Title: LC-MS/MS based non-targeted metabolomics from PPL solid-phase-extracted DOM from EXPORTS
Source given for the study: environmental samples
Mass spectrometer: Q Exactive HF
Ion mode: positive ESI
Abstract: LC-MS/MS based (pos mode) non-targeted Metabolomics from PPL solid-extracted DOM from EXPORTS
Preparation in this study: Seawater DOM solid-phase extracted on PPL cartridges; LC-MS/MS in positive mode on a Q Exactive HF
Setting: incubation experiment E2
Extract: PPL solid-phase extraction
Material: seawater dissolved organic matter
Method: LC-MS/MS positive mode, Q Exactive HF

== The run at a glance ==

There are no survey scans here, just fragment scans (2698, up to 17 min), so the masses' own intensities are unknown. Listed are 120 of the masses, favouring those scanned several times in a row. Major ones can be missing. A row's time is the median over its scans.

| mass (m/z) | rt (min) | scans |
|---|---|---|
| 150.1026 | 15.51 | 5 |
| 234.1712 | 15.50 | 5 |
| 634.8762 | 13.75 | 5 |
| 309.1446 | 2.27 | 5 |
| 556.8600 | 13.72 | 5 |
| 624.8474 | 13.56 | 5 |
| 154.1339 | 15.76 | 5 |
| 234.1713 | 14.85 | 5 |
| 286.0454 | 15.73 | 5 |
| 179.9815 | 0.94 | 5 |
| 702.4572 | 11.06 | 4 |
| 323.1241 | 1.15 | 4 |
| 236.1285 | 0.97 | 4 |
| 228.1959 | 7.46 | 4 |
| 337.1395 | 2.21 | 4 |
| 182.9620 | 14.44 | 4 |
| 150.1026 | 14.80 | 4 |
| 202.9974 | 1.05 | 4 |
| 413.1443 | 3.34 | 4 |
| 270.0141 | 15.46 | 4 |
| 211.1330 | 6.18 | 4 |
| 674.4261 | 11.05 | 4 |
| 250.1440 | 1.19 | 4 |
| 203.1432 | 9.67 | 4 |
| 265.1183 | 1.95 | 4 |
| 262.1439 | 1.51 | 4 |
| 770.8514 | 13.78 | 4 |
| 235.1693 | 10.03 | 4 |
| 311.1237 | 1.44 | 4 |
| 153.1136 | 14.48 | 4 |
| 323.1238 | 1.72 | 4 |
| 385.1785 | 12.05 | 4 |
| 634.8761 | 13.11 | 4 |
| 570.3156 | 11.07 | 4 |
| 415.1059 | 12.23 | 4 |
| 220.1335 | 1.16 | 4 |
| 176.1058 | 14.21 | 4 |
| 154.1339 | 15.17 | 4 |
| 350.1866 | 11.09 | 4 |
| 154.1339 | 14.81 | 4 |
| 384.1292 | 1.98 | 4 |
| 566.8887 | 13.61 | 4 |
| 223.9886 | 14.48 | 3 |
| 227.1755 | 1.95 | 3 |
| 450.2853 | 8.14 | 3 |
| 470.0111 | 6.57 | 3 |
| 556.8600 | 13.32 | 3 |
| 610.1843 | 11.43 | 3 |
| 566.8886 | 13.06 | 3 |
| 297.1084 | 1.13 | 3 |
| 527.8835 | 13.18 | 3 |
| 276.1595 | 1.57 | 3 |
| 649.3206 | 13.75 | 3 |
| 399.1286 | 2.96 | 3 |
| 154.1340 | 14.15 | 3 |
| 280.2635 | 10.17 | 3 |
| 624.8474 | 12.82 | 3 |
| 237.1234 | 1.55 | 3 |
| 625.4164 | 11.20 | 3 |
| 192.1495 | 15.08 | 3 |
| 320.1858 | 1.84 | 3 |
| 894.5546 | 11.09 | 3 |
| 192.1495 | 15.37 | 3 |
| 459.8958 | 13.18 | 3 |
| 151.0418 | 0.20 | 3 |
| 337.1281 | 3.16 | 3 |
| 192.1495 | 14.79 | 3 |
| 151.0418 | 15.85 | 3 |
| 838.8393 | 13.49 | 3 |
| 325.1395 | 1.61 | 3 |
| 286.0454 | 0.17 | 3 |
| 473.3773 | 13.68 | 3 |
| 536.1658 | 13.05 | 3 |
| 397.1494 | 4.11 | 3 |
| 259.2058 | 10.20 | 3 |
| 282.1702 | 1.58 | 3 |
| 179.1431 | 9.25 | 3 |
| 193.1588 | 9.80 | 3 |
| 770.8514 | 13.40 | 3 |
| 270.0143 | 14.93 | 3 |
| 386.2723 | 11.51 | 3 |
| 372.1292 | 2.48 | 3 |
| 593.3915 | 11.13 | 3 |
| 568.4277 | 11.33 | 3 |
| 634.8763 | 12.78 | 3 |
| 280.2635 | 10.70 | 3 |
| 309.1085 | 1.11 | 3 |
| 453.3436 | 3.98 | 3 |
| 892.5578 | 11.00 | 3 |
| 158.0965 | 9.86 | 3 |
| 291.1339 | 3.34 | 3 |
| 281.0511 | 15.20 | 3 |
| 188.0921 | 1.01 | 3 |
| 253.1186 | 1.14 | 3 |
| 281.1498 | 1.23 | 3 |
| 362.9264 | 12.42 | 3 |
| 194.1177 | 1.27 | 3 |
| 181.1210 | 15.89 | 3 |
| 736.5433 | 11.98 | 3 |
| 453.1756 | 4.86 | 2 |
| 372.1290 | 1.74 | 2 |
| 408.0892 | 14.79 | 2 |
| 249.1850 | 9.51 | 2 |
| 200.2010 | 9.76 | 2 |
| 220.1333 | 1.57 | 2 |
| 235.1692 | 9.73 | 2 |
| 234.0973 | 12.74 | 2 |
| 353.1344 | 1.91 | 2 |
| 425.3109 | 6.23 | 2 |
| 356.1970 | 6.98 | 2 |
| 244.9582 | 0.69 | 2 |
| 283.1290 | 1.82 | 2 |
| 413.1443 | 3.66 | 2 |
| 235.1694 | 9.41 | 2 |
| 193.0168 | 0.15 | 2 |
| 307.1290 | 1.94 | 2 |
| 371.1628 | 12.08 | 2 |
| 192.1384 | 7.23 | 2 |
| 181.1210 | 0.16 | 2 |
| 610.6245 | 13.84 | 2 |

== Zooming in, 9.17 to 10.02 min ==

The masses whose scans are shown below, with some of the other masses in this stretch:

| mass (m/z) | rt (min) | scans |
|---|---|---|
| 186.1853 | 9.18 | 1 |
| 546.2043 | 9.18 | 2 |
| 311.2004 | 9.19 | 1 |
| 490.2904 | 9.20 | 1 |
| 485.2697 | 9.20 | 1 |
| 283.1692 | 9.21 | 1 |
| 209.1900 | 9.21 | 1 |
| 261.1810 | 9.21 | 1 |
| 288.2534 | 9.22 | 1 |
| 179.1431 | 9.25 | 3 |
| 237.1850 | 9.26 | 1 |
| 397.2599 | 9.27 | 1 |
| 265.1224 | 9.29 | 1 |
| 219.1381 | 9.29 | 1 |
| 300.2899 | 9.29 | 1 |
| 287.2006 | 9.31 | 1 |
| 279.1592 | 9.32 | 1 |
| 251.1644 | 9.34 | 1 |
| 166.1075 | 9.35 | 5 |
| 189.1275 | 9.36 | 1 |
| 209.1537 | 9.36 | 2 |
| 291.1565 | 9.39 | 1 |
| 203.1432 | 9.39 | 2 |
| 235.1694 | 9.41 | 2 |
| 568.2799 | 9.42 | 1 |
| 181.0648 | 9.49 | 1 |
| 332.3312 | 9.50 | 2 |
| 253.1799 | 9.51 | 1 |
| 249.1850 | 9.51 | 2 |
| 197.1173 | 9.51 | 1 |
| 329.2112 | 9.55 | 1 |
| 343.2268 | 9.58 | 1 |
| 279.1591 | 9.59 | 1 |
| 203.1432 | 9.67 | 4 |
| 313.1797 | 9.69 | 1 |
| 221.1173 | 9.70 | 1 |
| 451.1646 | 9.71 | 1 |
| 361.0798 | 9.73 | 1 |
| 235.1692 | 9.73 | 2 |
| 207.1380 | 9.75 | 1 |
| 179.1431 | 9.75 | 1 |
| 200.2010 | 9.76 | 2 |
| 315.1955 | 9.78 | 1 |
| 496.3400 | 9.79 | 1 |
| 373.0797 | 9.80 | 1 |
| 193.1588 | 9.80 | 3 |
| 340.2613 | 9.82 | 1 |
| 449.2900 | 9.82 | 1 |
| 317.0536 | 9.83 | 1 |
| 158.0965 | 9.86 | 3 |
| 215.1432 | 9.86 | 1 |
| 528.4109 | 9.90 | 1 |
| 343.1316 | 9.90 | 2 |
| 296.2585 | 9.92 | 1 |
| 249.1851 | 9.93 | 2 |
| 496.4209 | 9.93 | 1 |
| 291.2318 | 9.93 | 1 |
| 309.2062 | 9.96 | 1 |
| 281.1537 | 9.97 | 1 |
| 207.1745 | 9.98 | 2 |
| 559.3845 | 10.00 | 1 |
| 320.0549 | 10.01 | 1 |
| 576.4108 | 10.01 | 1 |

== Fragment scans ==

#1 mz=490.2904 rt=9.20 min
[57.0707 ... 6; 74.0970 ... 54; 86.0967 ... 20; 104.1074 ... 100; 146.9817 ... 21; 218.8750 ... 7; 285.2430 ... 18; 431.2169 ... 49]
[M+Na]+ of LPC 14:0, C22H46NO7P; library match, given at the level the spectrum supports. The spectrum gives chain length, not branching or attachment site.
Peaks: 285.2430 C17H33O3+; 146.9817 C2H5NaO4P+; 104.1074 C5H14NO+; 86.0967 C5H12N+

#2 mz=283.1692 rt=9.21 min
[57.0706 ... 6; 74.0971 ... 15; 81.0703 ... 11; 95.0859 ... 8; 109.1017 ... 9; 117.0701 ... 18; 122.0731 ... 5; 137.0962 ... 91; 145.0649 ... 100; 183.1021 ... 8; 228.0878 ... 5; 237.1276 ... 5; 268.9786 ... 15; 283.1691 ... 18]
Ion C19H23O2+, likely [M+H]+ of C19H22O2; structure open.
Peaks: 283.1691 precursor; 237.1276 C17H17O+; 145.0649 C10H9O+; 137.0962 C9H13O+; 117.0701 C9H9+; 109.1017 C8H13+; 95.0859 C7H11+; 81.0703 C6H9+; 57.0706 C4H9+

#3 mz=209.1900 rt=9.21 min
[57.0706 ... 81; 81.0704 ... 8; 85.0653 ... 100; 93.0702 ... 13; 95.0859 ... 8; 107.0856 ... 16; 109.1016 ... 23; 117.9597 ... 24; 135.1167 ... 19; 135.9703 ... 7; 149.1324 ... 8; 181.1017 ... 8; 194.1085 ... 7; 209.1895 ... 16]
Composition C14H25O+; not identified further.
Ranked candidates for C14H24O [M+H]+: 7,11-dimethyldodeca-6,10-dien-5-one, CCCCC(=O)C=C(C)CCC=C(C)C 0.21; 2,6,10-trimethylundeca-5,9-dien-4-one, CC(C)=CCCC(C)=CC(=O)CC(C)C 0.03; none of these 0.76
Peaks: 209.1895 precursor; 149.1324 C11H17+; 135.1167 C10H15+; 109.1016 C8H13+; 107.0856 C8H11+; 95.0859 C7H11+; 93.0702 C7H9+; 85.0653 C5H9O+; 81.0704 C6H9+; 57.0706 C4H9+

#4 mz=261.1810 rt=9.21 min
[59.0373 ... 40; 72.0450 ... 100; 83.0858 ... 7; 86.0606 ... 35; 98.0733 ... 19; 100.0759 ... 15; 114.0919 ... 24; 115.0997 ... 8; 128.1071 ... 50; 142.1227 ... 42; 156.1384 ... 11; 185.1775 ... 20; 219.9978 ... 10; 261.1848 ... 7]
Ion C12H25N2O4+, likely [M+H]+ of C12H24N2O4; structure open.
Peaks: 261.1848 precursor; 156.1384 C9H18NO+; 142.1227 C8H16NO+; 128.1071 C7H14NO+; 114.0919 C6H12NO+; 100.0759 C5H10NO+; 86.0606 C4H8NO+; 83.0858 C6H11+; 72.0450 C3H6NO+

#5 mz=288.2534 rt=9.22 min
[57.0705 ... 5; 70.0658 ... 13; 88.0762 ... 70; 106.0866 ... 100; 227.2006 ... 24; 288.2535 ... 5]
[M+H]+, C16H33NO3, C(CCCCCCCC)CCC(=O)N(CCO)CCO, Lauryl diethanolamide [level 2] Chain isomers are possible.
Peaks: 288.2535 precursor; 227.2006 C14H27O2+; 106.0866 C4H12NO2+; 88.0762 C4H10NO+; 70.0658 C4H8N+; 57.0705 C4H9+

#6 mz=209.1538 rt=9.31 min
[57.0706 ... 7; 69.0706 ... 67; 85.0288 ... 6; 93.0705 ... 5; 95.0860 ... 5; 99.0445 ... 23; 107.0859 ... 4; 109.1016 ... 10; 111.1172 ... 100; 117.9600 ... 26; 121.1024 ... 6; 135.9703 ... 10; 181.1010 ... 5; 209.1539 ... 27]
Composition C13H21O2+; not identified further.
Peaks: 209.1539 precursor; 121.1024 C9H13+; 111.1172 C8H15+; 109.1016 C8H13+; 107.0859 C8H11+; 99.0445 C5H7O2+; 95.0860 C7H11+; 93.0705 C7H9+; 85.0288 C4H5O2+; 69.0706 C5H9+; 57.0706 C4H9+

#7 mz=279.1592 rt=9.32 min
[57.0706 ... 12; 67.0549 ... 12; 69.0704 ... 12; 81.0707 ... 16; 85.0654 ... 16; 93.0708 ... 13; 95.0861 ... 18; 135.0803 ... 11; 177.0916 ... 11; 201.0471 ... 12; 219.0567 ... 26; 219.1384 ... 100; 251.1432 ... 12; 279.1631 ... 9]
Composition C16H23O4+; not identified further.
Peaks: 279.1631 precursor; 219.1384 C14H19O2+; 177.0916 C11H13O2+; 135.0803 C9H11O+; 95.0861 C7H11+; 93.0708 C7H9+; 85.0654 C5H9O+; 81.0707 C6H9+; 69.0704 C5H9+; 67.0549 C5H7+; 57.0706 C4H9+

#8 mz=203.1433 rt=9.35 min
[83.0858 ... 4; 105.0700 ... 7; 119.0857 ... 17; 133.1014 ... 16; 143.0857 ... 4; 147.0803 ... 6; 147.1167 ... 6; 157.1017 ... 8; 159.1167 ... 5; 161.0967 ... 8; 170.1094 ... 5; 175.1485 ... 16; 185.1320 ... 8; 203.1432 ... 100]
Composition C14H19O+; not identified further.
Peaks: 203.1432 precursor; 175.1485 C13H19+; 170.1094 C13H14+•; 161.0967 C11H13O+; 159.1167 C12H15+; 157.1017 C12H13+; 147.1167 C11H15+; 147.0803 C10H11O+; 143.0857 C11H11+; 133.1014 C10H13+; 119.0857 C9H11+; 105.0700 C8H9+; 83.0858 C6H11+

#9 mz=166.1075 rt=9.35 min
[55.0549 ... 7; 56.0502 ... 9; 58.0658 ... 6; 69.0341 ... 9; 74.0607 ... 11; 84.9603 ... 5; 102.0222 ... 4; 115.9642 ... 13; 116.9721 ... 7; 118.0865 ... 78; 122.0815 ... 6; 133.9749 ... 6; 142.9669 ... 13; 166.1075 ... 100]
Composition C6H16NO4+; not identified further.
Ranked candidates for C6H15NO4 [M+H]+: 2-hydroxy-N,N-bis(2-hydroxyethyl)ethanamine oxide, [O-][N+](CCO)(CCO)CCO 0.48; none of these 0.52
Peaks: 166.1075 precursor; 122.0815 C4H12NO3+; 118.0865 C5H12NO2+; 74.0607 C3H8NO+; 69.0341 C4H5O+; 58.0658 C3H8N+; 56.0502 C3H6N+; 55.0549 C4H7+

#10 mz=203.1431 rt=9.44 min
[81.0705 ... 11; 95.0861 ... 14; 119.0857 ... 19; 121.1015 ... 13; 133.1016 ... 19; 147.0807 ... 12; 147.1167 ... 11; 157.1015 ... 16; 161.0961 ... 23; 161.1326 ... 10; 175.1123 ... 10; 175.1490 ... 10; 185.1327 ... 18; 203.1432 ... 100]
Composition C14H19O+; not identified further.
Peaks: 203.1432 precursor; 185.1327 C14H17+; 175.1490 C13H19+; 175.1123 C12H15O+; 161.1326 C12H17+; 161.0961 C11H13O+; 157.1015 C12H13+; 147.1167 C11H15+; 147.0807 C10H11O+; 133.1016 C10H13+; 121.1015 C9H13+; 119.0857 C9H11+; 95.0861 C7H11+; 81.0705 C6H9+

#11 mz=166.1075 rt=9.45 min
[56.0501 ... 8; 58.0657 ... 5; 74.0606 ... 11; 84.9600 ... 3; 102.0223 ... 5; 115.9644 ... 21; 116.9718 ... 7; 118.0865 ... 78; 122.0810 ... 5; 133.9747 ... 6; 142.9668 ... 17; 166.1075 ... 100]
Composition C6H16NO4+; not identified further.
Ranked candidates for C6H15NO4 [M+H]+: 2-hydroxy-N,N-bis(2-hydroxyethyl)ethanamine oxide, [O-][N+](CCO)(CCO)CCO 0.48; none of these 0.52
Peaks: 166.1075 precursor; 122.0810 C4H12NO3+; 118.0865 C5H12NO2+; 74.0606 C3H8NO+; 58.0657 C3H8N+; 56.0501 C3H6N+

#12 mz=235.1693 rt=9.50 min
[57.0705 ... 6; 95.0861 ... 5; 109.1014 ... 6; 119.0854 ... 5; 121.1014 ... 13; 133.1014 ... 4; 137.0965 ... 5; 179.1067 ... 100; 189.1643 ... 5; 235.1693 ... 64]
Composition C15H23O2+; not identified further.
Peaks: 235.1693 precursor; 189.1643 C14H21+; 179.1067 C11H15O2+; 137.0965 C9H13O+; 133.1014 C10H13+; 121.1014 C9H13+; 119.0854 C9H11+; 109.1014 C8H13+; 95.0861 C7H11+; 57.0705 C4H9+

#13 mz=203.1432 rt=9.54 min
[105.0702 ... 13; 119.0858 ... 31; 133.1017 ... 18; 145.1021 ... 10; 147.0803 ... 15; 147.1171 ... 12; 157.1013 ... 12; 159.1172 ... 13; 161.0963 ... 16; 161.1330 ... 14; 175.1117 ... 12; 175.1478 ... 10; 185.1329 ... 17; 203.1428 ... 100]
Composition C14H19O+; not identified further.
Peaks: 203.1428 precursor; 185.1329 C14H17+; 175.1478 C13H19+; 175.1117 C12H15O+; 161.1330 C12H17+; 161.0963 C11H13O+; 159.1172 C12H15+; 157.1013 C12H13+; 147.1171 C11H15+; 147.0803 C10H11O+; 145.1021 C11H13+; 133.1017 C10H13+; 119.0858 C9H11+; 105.0702 C8H9+

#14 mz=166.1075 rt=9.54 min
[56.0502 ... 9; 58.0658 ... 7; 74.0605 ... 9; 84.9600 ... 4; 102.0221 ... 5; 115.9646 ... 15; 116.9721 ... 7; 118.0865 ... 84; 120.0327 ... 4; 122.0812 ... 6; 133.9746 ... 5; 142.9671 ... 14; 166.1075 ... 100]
Composition C6H16NO4+; not identified further.
Ranked candidates for C6H15NO4 [M+H]+: 2-hydroxy-N,N-bis(2-hydroxyethyl)ethanamine oxide, [O-][N+](CCO)(CCO)CCO 0.48; none of these 0.52
Peaks: 166.1075 precursor; 122.0812 C4H12NO3+; 118.0865 C5H12NO2+; 74.0605 C3H8NO+; 58.0658 C3H8N+; 56.0502 C3H6N+

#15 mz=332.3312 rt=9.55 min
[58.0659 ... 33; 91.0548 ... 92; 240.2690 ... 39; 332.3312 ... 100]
[M]+ of C23H42N: Benzyl-dimethyl-tetradecylammonium, CCCCCCCCCCCCCC[N+](C)(C)Cc1ccccc1, or an isomer much like it. Likely class: Benzene and substituted derivatives.
Peaks: 332.3312 precursor; 240.2690 C16H34N+; 91.0548 C7H7+; 58.0659 C3H8N+

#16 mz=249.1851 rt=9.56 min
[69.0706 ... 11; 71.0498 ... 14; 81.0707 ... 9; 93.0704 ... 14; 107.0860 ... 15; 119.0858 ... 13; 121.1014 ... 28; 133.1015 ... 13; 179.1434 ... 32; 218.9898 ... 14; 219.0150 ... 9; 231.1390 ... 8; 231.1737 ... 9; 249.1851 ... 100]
Composition C16H25O2+; not identified further.
Peaks: 249.1851 precursor; 179.1434 C12H19O+; 133.1015 C10H13+; 121.1014 C9H13+; 119.0858 C9H11+; 107.0860 C8H11+; 93.0704 C7H9+; 81.0707 C6H9+; 71.0498 C4H7O+; 69.0706 C5H9+

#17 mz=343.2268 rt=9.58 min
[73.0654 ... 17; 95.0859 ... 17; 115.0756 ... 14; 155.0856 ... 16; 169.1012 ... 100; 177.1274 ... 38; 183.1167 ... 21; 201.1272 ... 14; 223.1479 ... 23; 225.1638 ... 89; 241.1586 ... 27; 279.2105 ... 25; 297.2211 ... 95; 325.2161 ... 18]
Composition C22H31O3+; not identified further.
Peaks: 241.1586 C17H21O+; 225.1638 C17H21+; 223.1479 C17H19+; 201.1272 C14H17O+; 183.1167 C14H15+; 177.1274 C12H17O+; 169.1012 C13H13+; 155.0856 C12H11+; 115.0756 C6H11O2+; 95.0859 C7H11+; 73.0654 C4H9O+

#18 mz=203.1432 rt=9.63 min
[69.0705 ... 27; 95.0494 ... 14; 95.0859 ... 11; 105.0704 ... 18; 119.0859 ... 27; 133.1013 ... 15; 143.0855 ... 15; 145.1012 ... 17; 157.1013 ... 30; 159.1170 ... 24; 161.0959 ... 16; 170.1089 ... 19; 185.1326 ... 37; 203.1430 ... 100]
Composition C14H19O+; not identified further.
Peaks: 203.1430 precursor; 185.1326 C14H17+; 170.1089 C13H14+•; 161.0959 C11H13O+; 159.1170 C12H15+; 157.1013 C12H13+; 145.1012 C11H13+; 143.0855 C11H11+; 133.1013 C10H13+; 119.0859 C9H11+; 105.0704 C8H9+; 95.0859 C7H11+; 95.0494 C6H7O+; 69.0705 C5H9+

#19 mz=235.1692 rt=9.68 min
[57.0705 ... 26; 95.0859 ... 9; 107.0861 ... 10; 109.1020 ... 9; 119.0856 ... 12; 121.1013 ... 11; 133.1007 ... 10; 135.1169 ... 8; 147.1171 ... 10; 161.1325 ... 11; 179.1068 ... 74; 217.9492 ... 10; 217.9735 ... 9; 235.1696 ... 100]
Ion C15H23O2+, likely [M+H]+ of C15H22O2; structure open.
Ranked candidates for C15H22O2 [M+H]+: 3,5-Ditert-butyl-4-hydroxybenzaldehyde, CC(C)(C)c1cc(C=O)cc(C(C)(C)C)c1O 0.12; 3,5-Di-tert-butylbenzoic acid, CC(C)(C)c1cc(C(=O)O)cc(C(C)(C)C)c1 0.03; none of these 0.85
Peaks: 235.1696 precursor; 179.1068 C11H15O2+; 161.1325 C12H17+; 147.1171 C11H15+; 135.1169 C10H15+; 133.1007 C10H13+; 121.1013 C9H13+; 119.0856 C9H11+; 109.1020 C8H13+; 107.0861 C8H11+; 95.0859 C7H11+; 57.0705 C4H9+

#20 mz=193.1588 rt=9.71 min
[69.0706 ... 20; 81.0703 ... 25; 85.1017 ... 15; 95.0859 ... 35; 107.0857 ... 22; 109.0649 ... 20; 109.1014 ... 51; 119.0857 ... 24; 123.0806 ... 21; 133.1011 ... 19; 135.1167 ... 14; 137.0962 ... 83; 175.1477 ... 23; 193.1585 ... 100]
Ion C13H21O+, likely [M+H]+ of C13H20O; structure open.
Ranked candidates for C13H20O [M+H]+: beta-ionone, CC(=O)C=CC1=C(C)CCCC1(C)C 0.29; 2-methyl-3-(2,6,6-trimethylcyclohex-2-en-1-yl)prop-2-enal, CC(C=O)=CC1C(C)=CCCC1(C)C 0.04; 3a,6-dimethyl-6a-propan-2-yl-3,4-dihydro-1H-pentalen-2-one, CC1=CCC2(C)CC(=O)CC12C(C)C 0.04; CC(C)=C1CCC2(C)CC(=O)CC12C 0.03; none of these 0.60
Peaks: 193.1585 precursor; 137.0962 C9H13O+; 135.1167 C10H15+; 133.1011 C10H13+; 123.0806 C8H11O+; 119.0857 C9H11+; 109.1014 C8H13+; 109.0649 C7H9O+; 107.0857 C8H11+; 95.0859 C7H11+; 85.1017 C6H13+; 81.0703 C6H9+; 69.0706 C5H9+

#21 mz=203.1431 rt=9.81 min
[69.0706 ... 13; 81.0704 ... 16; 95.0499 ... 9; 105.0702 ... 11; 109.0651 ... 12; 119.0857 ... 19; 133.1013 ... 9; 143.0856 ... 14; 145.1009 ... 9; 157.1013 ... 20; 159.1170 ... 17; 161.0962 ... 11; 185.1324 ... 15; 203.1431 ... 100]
Composition C14H19O+; not identified further.
Peaks: 203.1431 precursor; 185.1324 C14H17+; 161.0962 C11H13O+; 159.1170 C12H15+; 157.1013 C12H13+; 145.1009 C11H13+; 143.0856 C11H11+; 133.1013 C10H13+; 119.0857 C9H11+; 109.0651 C7H9O+; 105.0702 C8H9+; 95.0499 C6H7O+; 81.0704 C6H9+; 69.0706 C5H9+

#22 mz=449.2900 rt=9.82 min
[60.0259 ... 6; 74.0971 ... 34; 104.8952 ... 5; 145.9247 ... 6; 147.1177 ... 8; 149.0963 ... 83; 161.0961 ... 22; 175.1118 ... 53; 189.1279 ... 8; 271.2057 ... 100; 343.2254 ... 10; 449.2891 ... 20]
Ion C26H41O6+, likely [M+H]+ of C26H40O6; structure open.
Peaks: 449.2891 precursor; 271.2057 C19H27O+; 189.1279 C13H17O+; 175.1118 C12H15O+; 161.0961 C11H13O+; 149.0963 C10H13O+; 147.1177 C11H15+

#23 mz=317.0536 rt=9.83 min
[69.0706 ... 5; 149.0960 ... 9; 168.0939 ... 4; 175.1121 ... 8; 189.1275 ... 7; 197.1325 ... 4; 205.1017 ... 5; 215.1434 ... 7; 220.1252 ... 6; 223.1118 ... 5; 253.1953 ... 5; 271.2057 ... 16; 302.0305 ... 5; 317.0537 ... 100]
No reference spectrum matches. Formula: undetermined.

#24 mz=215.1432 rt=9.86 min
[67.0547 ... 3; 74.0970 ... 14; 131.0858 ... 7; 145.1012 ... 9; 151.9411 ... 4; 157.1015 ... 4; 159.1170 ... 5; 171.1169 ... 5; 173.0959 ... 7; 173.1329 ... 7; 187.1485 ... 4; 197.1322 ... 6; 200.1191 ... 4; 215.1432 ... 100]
Composition C15H19O+; not identified further.
Peaks: 215.1432 precursor; 197.1322 C15H17+; 187.1485 C14H19+; 173.1329 C13H17+; 173.0959 C12H13O+; 171.1169 C13H15+; 159.1170 C12H15+; 157.1015 C12H13+; 145.1012 C11H13+; 131.0858 C10H11+; 67.0547 C5H7+

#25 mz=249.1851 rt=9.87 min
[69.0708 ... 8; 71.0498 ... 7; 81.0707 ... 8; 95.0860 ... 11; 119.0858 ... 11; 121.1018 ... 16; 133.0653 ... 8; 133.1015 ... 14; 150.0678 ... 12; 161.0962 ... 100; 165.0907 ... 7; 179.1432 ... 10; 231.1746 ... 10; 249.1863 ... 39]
Composition C16H25O2+; not identified further.
Peaks: 249.1863 precursor; 231.1746 C16H23O+; 179.1432 C12H19O+; 165.0907 C10H13O2+; 161.0962 C11H13O+; 150.0678 C9H10O2+•; 133.1015 C10H13+; 133.0653 C9H9O+; 121.1018 C9H13+; 119.0858 C9H11+; 95.0860 C7H11+; 81.0707 C6H9+; 71.0498 C4H7O+; 69.0708 C5H9+

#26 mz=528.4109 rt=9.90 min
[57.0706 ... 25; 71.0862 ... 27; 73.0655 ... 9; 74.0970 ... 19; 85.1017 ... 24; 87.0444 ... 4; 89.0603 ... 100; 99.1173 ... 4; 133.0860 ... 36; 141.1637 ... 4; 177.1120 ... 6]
Likely CCCCCCCCCCOCCOCCOCCOCCOCCOCCOCCOCCO or a close isomer (C26H54O9, [M+NH4]+).
Peaks: 177.1120 C8H17O4+; 141.1637 C10H21+; 133.0860 C6H13O3+; 99.1173 C7H15+; 89.0603 C4H9O2+; 87.0444 C4H7O2+; 85.1017 C6H13+; 73.0655 C4H9O+; 71.0862 C5H11+; 57.0706 C4H9+

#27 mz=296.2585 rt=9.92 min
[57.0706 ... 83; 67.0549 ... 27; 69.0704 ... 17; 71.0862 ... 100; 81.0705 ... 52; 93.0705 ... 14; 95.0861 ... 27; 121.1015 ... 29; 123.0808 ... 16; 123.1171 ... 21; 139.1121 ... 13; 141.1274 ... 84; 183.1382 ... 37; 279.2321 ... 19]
Ion C18H34NO2+, likely [M+NH4]+ of C18H30O2; structure open.
Peaks: 279.2321 C18H31O2+; 183.1382 C11H19O2+; 141.1274 C9H17O+; 139.1121 C9H15O+; 123.1171 C9H15+; 123.0808 C8H11O+; 121.1015 C9H13+; 95.0861 C7H11+; 93.0705 C7H9+; 81.0705 C6H9+; 71.0862 C5H11+; 69.0704 C5H9+; 67.0549 C5H7+; 57.0706 C4H9+

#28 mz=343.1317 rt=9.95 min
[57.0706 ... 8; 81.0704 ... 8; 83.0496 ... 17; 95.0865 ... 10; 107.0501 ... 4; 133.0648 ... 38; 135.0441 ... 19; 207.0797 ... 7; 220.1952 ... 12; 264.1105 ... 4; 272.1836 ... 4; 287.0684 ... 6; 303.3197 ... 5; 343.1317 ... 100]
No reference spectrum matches. Tentative formulas, best first: C18H20ClN4O+ 0.29. Low-mass fragments fit 133.0648 C9H9O+, 83.0496 C5H7O+, 81.0704 C6H9+.

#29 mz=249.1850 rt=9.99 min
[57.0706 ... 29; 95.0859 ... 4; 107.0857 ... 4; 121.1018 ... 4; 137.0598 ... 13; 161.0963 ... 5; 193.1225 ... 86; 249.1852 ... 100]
Likely 3',5'-Bis(tert-butyl)-4'-hydroxyacetophenone, CC(=O)c1cc(C(C)(C)C)c(O)c(C(C)(C)C)c1 (C16H24O2, [M+H]+).
Ranked candidates for C16H24O2 [M+H]+: 3',5'-Bis(tert-butyl)-4'-hydroxyacetophenone, CC(=O)c1cc(C(C)(C)C)c(O)c(C(C)(C)C)c1 0.74; 1-(3,5-ditert-butyl-2-hydroxyphenyl)ethanone, CC(=O)c1cc(C(C)(C)C)cc(C(C)(C)C)c1O 0.03; 7-tert-butyl-2,2,8-trimethyl-3,4-dihydrochromen-6-ol, Cc1c2c(cc(O)c1C(C)(C)C)CCC(C)(C)O2 0.03; none of these 0.20
Peaks: 249.1852 precursor; 193.1225 C12H17O2+; 161.0963 C11H13O+; 137.0598 C8H9O2+; 121.1018 C9H13+; 107.0857 C8H11+; 95.0859 C7H11+; 57.0706 C4H9+

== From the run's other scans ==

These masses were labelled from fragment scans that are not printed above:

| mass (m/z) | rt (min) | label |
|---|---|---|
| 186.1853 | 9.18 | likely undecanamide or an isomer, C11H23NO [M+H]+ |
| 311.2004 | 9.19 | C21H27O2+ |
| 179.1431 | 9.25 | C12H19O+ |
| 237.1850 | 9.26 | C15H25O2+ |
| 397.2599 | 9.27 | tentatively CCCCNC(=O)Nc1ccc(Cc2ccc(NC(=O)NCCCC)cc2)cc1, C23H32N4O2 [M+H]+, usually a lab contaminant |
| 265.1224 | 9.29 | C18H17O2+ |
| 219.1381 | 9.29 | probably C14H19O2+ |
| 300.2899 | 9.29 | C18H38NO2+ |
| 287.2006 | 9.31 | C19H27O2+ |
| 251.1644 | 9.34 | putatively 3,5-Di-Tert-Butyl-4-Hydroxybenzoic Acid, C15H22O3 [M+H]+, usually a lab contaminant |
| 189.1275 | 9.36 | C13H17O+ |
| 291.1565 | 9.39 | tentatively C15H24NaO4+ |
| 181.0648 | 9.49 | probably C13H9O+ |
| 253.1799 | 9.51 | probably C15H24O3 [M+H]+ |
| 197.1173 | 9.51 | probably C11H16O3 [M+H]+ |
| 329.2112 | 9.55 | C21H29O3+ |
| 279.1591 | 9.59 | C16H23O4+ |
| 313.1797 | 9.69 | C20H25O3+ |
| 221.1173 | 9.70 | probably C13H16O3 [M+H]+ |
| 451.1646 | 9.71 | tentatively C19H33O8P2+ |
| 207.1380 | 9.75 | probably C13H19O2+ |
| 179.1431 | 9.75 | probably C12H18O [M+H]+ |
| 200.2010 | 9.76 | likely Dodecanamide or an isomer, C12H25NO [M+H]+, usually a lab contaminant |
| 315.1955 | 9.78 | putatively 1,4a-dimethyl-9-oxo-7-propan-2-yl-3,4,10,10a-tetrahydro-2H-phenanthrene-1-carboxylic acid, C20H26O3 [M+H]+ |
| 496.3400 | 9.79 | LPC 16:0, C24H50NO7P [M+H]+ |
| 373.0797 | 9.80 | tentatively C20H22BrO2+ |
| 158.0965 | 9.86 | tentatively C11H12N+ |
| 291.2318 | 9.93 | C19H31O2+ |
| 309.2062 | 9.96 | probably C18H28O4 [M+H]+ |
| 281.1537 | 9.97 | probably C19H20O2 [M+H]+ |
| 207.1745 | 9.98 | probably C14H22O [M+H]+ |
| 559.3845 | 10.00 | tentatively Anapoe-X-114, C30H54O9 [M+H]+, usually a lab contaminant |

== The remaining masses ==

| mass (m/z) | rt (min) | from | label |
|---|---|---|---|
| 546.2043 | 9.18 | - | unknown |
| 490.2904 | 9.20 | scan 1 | putatively LPC 14:0, C22H46NO7P [M+Na]+ |
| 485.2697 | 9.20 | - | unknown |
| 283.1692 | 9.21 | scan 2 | probably C19H22O2 [M+H]+ |
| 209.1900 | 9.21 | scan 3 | C14H25O+ |
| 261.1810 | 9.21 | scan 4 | probably C12H24N2O4 [M+H]+ |
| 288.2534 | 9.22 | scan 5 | putatively Lauryl diethanolamide or an isomer, C16H33NO3 [M+H]+, usually a lab contaminant |
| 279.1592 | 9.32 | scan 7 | C16H23O4+ |
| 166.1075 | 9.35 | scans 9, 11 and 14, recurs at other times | C6H16NO4+ (perhaps background, or a peak's tail) |
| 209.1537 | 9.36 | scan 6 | C13H21O2+ |
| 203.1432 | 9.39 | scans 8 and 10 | C14H19O+ |
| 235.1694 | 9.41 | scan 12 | C15H23O2+ |
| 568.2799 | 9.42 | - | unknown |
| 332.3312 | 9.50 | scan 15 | Benzyl-dimethyl-tetradecylammonium or an isomer, C23H42N [M]+, usually a lab contaminant |
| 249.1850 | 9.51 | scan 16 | C16H25O2+ |
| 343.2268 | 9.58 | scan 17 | C22H31O3+ |
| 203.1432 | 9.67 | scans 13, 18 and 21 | C14H19O+ |
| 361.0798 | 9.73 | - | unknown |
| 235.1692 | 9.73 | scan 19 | probably C15H22O2 [M+H]+ |
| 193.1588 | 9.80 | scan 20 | probably C13H20O [M+H]+ |
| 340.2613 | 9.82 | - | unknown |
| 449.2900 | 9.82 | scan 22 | probably C26H40O6 [M+H]+ |
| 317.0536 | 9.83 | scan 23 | unknown |
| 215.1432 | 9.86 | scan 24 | C15H19O+ |
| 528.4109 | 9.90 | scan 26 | likely CCCCCCCCCCOCCOCCOCCOCCOCCOCCOCCOCCO or an isomer, C26H54O9 [M+NH4]+, usually a lab contaminant |
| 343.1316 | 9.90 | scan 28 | unknown |
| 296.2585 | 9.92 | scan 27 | probably C18H30O2 [M+NH4]+ |
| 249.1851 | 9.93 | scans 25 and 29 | likely 3',5'-Bis(tert-butyl)-4'-hydroxyacetophenone, C16H24O2 [M+H]+, usually a lab contaminant |
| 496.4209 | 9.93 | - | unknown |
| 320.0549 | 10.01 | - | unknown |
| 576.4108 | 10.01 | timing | probably [M+NH4]+ of the molecule that gives 559.3845 (tentatively Anapoe-X-114), usually a lab contaminant |

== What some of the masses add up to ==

- At 10.00 min, 2 masses probably come from one molecule, tentatively Anapoe-X-114 (C30H54O9), usually a lab contaminant: 559.3845 [M+H]+ and 576.4108 [M+NH4]+.